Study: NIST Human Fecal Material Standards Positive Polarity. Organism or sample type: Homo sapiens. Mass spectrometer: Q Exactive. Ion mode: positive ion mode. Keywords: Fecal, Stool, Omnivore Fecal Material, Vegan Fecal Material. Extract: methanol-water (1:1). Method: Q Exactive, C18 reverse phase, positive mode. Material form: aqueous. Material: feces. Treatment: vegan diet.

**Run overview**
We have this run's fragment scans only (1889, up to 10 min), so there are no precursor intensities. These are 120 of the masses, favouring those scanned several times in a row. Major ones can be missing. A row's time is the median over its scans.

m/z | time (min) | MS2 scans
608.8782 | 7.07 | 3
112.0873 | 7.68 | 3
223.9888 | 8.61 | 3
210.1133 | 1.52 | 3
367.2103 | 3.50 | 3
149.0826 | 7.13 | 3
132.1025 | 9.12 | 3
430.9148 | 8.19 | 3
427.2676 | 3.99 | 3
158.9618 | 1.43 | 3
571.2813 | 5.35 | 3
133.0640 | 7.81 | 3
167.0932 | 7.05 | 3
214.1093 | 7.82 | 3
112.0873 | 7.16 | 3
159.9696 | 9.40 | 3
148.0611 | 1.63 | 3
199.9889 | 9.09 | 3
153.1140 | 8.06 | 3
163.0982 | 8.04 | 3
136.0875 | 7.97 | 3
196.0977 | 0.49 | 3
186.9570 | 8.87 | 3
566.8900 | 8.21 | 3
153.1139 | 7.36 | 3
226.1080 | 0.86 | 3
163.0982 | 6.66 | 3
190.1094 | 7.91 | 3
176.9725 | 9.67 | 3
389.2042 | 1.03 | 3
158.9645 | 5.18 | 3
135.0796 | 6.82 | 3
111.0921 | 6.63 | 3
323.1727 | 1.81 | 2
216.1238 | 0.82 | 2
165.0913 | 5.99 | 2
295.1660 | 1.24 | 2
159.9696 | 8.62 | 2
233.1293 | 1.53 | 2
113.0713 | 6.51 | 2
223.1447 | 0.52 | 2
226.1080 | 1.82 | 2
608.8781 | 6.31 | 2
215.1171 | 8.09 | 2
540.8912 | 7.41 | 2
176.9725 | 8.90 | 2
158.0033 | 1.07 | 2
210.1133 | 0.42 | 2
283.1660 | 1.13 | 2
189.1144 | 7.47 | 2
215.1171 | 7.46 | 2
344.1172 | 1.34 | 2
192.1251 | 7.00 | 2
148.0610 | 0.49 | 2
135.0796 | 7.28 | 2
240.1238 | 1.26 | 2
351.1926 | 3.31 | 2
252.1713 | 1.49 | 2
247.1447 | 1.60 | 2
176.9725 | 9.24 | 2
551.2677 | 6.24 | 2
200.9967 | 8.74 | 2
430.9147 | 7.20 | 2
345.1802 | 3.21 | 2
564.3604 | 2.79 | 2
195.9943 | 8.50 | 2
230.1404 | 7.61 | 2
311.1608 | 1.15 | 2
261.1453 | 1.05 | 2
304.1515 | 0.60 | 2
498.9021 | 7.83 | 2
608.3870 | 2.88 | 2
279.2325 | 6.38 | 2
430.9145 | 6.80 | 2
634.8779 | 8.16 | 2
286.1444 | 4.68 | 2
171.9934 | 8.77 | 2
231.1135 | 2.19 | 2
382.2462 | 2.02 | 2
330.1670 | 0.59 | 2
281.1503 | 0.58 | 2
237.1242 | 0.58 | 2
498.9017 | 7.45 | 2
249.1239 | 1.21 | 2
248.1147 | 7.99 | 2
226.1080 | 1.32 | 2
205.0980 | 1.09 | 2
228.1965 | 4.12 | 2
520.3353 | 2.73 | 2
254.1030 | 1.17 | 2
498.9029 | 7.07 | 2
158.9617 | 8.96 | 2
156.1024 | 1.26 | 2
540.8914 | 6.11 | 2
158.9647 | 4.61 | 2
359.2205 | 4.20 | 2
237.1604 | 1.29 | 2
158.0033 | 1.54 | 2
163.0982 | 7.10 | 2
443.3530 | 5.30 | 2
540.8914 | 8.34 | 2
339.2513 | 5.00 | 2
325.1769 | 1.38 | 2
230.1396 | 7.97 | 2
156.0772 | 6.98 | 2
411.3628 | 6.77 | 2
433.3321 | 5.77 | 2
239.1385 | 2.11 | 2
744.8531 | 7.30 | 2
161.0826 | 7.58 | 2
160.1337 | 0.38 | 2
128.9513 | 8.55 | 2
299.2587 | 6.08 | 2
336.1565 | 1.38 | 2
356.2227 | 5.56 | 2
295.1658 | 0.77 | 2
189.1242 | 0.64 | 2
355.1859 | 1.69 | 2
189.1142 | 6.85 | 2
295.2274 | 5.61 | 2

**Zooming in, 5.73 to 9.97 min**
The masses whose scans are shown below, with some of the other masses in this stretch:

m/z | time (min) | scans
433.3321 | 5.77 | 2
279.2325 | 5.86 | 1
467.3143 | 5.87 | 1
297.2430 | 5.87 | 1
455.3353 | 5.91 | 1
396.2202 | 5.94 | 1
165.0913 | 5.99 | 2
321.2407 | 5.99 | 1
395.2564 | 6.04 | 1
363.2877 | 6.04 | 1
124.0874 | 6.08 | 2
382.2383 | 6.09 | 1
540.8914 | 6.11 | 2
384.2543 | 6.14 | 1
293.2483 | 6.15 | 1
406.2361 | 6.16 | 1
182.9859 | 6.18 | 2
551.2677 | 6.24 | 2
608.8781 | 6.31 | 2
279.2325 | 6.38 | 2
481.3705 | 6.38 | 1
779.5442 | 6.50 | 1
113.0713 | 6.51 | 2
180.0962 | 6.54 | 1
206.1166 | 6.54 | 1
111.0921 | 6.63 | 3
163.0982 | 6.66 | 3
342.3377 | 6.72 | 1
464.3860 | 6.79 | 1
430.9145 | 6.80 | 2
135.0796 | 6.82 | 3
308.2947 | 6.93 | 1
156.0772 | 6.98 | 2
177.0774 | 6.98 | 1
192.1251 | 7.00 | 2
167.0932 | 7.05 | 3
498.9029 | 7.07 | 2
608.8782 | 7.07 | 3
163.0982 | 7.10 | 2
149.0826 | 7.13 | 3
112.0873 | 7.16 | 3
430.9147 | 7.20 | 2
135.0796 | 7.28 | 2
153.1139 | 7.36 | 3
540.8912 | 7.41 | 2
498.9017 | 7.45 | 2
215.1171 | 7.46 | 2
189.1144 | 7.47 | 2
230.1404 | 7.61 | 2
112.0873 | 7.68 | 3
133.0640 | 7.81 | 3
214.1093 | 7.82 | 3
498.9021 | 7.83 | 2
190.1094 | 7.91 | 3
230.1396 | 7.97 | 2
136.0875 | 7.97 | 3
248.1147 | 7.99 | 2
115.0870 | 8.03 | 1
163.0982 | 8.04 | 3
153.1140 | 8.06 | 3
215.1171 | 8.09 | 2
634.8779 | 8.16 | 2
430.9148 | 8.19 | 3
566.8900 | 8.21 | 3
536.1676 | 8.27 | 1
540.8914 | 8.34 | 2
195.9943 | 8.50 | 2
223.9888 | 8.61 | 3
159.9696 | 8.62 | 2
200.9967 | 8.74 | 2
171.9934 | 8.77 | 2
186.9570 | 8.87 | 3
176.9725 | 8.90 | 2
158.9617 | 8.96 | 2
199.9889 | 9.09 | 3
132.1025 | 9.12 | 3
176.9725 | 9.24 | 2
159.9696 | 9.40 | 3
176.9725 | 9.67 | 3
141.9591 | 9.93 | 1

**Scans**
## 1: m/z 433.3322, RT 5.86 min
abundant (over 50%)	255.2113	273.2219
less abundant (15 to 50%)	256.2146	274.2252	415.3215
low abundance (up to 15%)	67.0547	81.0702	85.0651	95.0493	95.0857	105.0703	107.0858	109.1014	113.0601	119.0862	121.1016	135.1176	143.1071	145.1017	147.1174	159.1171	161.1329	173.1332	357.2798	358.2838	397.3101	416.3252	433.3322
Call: Fragments: 415.3215 C27H43O3+, 273.2219 C19H29O+, 255.2113 C19H27+. [M+H]+ of C27H44O4; a weak lead is Barbourgenin, CC1C2C(CC3C4CCC5CC(O)CCC5(C)C4CCC32C)OC12CCC(CO)CO2 or something close to it.

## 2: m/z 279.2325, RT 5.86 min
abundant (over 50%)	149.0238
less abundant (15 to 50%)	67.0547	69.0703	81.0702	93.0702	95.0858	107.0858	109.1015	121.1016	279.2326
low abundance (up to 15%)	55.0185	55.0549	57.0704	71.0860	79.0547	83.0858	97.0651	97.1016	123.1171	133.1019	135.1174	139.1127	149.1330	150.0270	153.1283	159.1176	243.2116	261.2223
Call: Assigned ions: 109.1015 C8H13+, 95.0858 C7H11+, 93.0702 C7H9+, 81.0702 C6H9+, 69.0703 C5H9+, 67.0547 C5H7+. Composition C18H31O2+; not identified further. Class: Fatty Acyls.

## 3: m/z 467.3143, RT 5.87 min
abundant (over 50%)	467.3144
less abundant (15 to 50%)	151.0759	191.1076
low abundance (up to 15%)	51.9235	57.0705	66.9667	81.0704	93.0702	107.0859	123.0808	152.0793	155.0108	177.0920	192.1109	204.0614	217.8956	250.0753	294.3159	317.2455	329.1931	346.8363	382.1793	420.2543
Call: Likely formula C28H44O4 ([M+Na]+, ion C28H44NaO4+). A better scan would help confirm this.

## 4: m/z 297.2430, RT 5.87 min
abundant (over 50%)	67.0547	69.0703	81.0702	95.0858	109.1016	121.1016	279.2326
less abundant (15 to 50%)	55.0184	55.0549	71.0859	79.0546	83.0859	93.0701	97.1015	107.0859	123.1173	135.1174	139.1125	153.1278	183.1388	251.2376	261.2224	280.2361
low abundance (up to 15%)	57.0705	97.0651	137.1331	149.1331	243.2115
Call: Tentatively the lipid FA 18:2;O (C18H32O3, [M+H]+).

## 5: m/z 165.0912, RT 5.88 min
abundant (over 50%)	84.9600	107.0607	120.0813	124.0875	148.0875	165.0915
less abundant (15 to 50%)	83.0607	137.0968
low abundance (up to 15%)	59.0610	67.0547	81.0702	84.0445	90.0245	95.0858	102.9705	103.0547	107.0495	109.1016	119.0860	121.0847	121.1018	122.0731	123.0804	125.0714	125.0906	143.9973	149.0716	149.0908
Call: Mass differences fit CO to 137.0968. Fragments with one fitting formula: 148.0875 C8H10N3+, 137.0968 C9H13O+, 124.0875 C6H10N3+, 120.0813 C8H10N+, 107.0607 C6H7N2+.

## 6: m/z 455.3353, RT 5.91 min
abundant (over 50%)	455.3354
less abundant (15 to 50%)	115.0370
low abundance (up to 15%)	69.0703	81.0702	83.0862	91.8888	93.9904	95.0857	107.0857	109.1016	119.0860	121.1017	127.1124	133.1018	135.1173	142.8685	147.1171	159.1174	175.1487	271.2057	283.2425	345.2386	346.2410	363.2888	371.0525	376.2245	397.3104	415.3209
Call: Likely formula C24H48O6 ([M+Na]+, ion C24H48NaO6+). Class: Fatty Acyls. A better scan would help confirm this.

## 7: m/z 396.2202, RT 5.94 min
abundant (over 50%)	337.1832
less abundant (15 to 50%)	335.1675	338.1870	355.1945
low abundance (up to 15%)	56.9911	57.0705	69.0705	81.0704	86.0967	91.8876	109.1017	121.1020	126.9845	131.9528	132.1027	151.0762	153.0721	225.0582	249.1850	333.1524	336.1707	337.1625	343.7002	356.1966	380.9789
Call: Fragments with one fitting formula: 132.1027 C6H14NO2+, 86.0967 C5H12N+.

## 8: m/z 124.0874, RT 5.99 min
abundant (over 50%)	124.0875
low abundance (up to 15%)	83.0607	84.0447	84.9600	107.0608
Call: Assigned ions: 107.0608 C6H7N2+, 83.0607 C4H7N2+. Ion formula probably C6H10N3+.

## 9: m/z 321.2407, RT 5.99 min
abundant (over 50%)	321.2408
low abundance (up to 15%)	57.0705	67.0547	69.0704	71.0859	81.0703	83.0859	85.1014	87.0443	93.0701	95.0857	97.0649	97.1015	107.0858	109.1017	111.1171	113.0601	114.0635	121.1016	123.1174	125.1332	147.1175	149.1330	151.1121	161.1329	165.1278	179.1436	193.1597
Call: Ion formula probably C18H34NaO3+. A better scan would help confirm this.
Structure candidates for C18H34O3 [M+Na]+, most likely first:
0.23 FA 18:1+1O, CCCCCCCCC1OC1CCCCCCCC(=O)O
0.77 other

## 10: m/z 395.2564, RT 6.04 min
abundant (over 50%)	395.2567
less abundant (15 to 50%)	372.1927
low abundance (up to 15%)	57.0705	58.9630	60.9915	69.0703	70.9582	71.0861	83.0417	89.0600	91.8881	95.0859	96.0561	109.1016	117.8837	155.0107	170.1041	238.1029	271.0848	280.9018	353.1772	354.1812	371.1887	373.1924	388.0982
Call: Composition C24H36NaO3+; not identified further. This ion alone may not settle the call.

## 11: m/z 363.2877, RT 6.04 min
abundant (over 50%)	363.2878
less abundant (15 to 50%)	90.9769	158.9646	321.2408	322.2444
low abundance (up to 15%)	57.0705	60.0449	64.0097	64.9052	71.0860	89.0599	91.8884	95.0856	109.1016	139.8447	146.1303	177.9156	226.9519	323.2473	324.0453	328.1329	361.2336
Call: Likely formula C21H40O3 ([M+Na]+, ion C21H40NaO3+).

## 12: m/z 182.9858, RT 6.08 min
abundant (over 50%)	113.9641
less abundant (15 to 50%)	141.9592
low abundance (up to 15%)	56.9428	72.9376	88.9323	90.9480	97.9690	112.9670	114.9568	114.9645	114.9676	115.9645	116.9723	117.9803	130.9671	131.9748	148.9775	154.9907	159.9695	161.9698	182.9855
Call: Likely inorganic or metal-containing ion.

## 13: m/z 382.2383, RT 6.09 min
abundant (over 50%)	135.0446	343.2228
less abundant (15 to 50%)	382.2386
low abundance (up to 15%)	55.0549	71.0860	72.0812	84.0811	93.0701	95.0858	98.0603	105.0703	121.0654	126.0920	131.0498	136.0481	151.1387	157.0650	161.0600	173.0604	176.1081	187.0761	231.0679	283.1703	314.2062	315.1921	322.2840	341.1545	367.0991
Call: Likely formula C24H31NO3 ([M+H]+, ion C24H32NO3+).

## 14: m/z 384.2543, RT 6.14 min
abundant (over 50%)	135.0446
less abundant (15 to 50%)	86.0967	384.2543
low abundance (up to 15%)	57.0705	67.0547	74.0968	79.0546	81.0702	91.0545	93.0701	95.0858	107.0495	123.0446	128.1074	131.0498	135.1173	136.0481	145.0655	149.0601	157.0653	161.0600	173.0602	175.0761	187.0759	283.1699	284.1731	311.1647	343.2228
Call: Assigned ions: 135.0446 C8H7O2+, 86.0967 C5H12N+. guineensine, C24H33NO3, [M+H]+, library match (level 2). SMILES CC(C)CNC(=O)C=CC=CCCCCCCC=Cc1ccc2c(c1)OCO2 Branching and double-bond position are not determined by this spectrum. Compound class: Organoheterocyclic compounds / Benzodioxoles.

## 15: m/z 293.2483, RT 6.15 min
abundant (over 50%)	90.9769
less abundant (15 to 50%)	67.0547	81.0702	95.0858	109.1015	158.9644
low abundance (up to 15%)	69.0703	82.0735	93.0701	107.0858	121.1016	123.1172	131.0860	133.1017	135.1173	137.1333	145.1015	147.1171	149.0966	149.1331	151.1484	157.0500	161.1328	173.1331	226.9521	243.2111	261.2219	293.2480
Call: Peaks explained: 95.0858 C7H11+, 81.0702 C6H9+, 67.0547 C5H7+. Composition C19H33O2+; not identified further. Much of the strong signal is not assigned to this ion.

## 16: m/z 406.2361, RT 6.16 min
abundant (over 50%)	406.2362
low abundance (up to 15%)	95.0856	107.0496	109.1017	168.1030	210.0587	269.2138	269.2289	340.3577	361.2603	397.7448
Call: Appears at about the same time as scan 14, and together they fit one molecule, C24H33NO3, as [M+H]+ there and [M+Na]+ here. [M+Na]+ of C24H33NO3; a weak lead is guineensine, CC(C)CNC(=O)C=CC=CCCCCCCC=Cc1ccc2c(c1)OCO2 or something close to it. Class: Benzodioxoles. This ion alone may not settle the call.

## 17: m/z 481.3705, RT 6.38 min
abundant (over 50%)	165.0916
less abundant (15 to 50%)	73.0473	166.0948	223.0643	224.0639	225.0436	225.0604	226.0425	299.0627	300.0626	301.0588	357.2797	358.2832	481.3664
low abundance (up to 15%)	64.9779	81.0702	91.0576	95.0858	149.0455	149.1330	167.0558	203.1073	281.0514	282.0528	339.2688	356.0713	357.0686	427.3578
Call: Fragments with one fitting formula: 149.1330 C11H17+, 149.0455 C5H9O5+, 95.0858 C7H11+, 81.0702 C6H9+.

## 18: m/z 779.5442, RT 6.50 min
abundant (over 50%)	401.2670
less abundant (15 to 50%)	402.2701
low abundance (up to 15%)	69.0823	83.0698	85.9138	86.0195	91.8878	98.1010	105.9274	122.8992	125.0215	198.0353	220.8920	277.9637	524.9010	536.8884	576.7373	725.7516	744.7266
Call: Ion formula probably C46H76NaO8+. This ion alone may not settle the call.

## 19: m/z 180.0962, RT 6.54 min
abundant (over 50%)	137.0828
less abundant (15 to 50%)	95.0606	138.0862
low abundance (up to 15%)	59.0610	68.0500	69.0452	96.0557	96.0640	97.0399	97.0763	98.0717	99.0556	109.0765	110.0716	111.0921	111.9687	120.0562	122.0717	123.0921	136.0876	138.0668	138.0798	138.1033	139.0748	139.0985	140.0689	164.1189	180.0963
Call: Likely formula C8H10N4O ([M+H]+, ion C8H11N4O+). What was isolated is the M+1 isotope of that ion.

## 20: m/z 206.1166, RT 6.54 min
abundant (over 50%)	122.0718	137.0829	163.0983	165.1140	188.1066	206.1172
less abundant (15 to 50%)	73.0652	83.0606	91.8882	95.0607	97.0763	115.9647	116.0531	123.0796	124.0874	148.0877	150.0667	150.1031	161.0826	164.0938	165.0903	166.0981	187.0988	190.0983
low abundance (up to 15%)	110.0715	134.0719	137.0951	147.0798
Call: Mass differences fit H2O to 188.1066. Fragments with one fitting formula: 165.1140 C8H13N4+, 163.0983 C8H11N4+, 148.0877 C8H10N3+, 137.0829 C6H9N4+, 73.0652 C4H9O+.

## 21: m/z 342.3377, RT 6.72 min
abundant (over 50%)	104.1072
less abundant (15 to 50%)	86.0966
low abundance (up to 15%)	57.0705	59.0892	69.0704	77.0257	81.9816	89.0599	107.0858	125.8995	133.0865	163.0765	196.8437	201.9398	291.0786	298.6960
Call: Fragment formulas: 107.0858 C8H11+, 104.1072 C5H14NO+, 86.0966 C5H12N+, 69.0704 C5H9+. Likely formula C21H43NO2 ([M+H]+, ion C21H44NO2+).

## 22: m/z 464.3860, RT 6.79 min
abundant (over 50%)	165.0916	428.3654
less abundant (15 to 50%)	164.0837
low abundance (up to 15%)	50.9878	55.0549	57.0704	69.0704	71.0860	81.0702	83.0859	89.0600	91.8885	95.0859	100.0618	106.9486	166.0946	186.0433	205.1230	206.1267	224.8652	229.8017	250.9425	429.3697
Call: Ranked ion formulas (unconfirmed): C27H50N3O3+ 0.29. Mass differences fit 2 H2O to 428.3654. Fragments with one fitting formula: 69.0704 C5H9+.

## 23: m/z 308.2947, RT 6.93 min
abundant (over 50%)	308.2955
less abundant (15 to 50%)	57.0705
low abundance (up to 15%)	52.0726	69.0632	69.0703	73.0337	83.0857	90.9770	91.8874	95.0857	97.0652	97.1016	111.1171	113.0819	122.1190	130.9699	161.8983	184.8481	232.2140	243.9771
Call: Ion formula probably C20H38NO+. A better scan would help confirm this.

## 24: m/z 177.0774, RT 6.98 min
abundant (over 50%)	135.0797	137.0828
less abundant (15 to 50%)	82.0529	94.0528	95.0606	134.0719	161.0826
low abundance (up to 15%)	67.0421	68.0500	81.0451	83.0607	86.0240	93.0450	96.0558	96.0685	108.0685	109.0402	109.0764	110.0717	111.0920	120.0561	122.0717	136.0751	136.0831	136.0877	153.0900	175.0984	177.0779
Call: Peaks explained: 134.0719 C7H8N3+, 120.0561 C6H6N3+, 110.0717 C5H8N3+, 96.0558 C4H6N3+, 95.0606 C5H7N2+, 68.0500 C4H6N+. Ion formula probably C8H9N4O+.

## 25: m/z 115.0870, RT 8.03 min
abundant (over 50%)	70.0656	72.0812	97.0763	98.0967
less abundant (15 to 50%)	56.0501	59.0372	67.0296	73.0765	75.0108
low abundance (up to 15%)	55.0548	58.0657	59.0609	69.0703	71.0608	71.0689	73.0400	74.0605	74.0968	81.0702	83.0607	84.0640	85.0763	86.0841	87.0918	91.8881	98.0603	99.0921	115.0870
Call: Assigned product ions: 97.0763 C5H9N2+, 73.0765 C3H9N2+, 72.0812 C4H10N+, 70.0656 C4H8N+. Likely formula C5H10N2O ([M+H]+, ion C5H11N2O+).

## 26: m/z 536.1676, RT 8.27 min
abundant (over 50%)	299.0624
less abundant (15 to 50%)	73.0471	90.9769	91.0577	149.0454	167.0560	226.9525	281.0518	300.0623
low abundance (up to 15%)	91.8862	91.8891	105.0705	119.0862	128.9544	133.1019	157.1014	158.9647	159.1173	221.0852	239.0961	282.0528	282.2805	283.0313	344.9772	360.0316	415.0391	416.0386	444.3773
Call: Fragments with one fitting formula: 159.1173 C12H15+, 157.1014 C12H13+, 149.0454 C5H9O5+, 133.1019 C10H13+, 105.0705 C8H9+.

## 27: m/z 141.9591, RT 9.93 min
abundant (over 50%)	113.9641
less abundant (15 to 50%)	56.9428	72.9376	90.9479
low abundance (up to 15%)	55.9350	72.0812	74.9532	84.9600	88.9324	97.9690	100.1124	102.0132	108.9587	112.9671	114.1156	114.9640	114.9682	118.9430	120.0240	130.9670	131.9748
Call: Likely inorganic or metal-containing ion.

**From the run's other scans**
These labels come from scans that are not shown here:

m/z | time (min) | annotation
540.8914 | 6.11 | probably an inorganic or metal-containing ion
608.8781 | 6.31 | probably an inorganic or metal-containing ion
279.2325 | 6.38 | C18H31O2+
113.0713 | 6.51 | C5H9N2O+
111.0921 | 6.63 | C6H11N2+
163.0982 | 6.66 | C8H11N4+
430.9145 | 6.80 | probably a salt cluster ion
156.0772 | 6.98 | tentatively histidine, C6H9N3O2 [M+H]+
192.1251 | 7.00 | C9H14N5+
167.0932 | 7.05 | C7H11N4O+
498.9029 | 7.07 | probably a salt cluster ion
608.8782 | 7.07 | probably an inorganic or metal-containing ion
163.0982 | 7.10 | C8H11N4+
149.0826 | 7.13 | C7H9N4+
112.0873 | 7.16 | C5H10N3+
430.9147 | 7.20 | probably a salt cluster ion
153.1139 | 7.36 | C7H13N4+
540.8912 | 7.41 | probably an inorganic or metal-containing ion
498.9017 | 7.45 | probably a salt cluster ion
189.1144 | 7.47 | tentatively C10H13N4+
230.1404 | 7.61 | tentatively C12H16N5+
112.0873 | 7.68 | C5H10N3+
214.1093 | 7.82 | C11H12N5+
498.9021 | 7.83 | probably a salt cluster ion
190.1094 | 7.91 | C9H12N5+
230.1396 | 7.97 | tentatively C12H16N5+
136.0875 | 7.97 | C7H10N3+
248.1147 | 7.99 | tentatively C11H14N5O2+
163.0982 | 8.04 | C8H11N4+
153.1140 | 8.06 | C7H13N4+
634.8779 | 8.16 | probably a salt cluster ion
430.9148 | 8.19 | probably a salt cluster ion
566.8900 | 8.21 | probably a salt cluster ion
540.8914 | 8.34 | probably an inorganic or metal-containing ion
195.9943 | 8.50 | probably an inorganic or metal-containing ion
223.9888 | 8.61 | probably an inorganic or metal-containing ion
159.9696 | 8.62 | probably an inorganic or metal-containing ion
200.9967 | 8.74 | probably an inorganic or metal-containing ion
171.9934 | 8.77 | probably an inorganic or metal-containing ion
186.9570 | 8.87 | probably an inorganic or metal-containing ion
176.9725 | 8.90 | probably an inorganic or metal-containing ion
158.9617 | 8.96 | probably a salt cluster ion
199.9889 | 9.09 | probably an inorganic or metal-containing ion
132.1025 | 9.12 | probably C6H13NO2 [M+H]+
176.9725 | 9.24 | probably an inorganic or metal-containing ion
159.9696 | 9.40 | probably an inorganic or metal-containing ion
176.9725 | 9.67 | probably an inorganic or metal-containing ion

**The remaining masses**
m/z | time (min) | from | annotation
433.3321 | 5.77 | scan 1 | tentatively Barbourgenin or an isomer, C27H44O4 [M+H]+
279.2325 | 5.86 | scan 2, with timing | probably [M+H-H2O]+ of the molecule that gives 297.2430 (tentatively FA 18:2;O)
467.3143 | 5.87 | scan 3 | probably C28H44O4 [M+Na]+
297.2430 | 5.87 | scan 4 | tentatively FA 18:2;O, C18H32O3 [M+H]+
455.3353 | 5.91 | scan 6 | probably C24H48O6 [M+Na]+
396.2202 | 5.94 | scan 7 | unlabelled
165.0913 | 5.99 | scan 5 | unlabelled
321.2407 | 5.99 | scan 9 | tentatively C18H34NaO3+
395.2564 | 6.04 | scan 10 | probably C24H36NaO3+
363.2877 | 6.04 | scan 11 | probably C21H40O3 [M+Na]+
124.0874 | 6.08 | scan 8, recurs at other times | tentatively C6H10N3+ (perhaps background, or a peak's tail)
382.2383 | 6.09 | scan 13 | probably C24H31NO3 [M+H]+
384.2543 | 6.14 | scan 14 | putatively guineensine or an isomer, C24H33NO3 [M+H]+
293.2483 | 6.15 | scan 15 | probably C19H33O2+ (the spectrum may be mixed)
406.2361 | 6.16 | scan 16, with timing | probably [M+Na]+ of the molecule that gives 384.2543 (putatively guineensine or an isomer)
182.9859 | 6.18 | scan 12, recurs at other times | probably an inorganic or metal-containing ion (perhaps background, or a peak's tail)
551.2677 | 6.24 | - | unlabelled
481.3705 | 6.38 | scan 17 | unlabelled
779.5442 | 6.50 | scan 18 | tentatively C46H76NaO8+
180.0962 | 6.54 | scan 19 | perhaps an isotope peak of C8H11N4O+
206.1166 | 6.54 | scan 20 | unlabelled
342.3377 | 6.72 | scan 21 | probably C21H43NO2 [M+H]+
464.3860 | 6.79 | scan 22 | unlabelled
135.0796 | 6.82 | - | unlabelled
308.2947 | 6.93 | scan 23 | tentatively C20H38NO+
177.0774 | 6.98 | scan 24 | tentatively C8H9N4O+
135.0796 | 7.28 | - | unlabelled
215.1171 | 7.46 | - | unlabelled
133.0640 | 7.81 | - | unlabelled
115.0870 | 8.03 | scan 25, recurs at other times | probably C5H10N2O [M+H]+ (perhaps background, or a peak's tail)
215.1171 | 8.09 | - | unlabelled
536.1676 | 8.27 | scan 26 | unlabelled
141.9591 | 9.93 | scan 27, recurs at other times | probably an inorganic or metal-containing ion (perhaps background, or a peak's tail)

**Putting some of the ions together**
- At 5.87 min, 2 masses probably come from one molecule, tentatively FA 18:2;O (C18H32O3): 297.2430 [M+H]+ and 279.2325 [M+H-H2O]+.
- At 6.14 min, 2 masses probably come from one molecule, putatively guineensine or an isomer (C24H33NO3): 384.2543 [M+H]+ and 406.2361 [M+Na]+.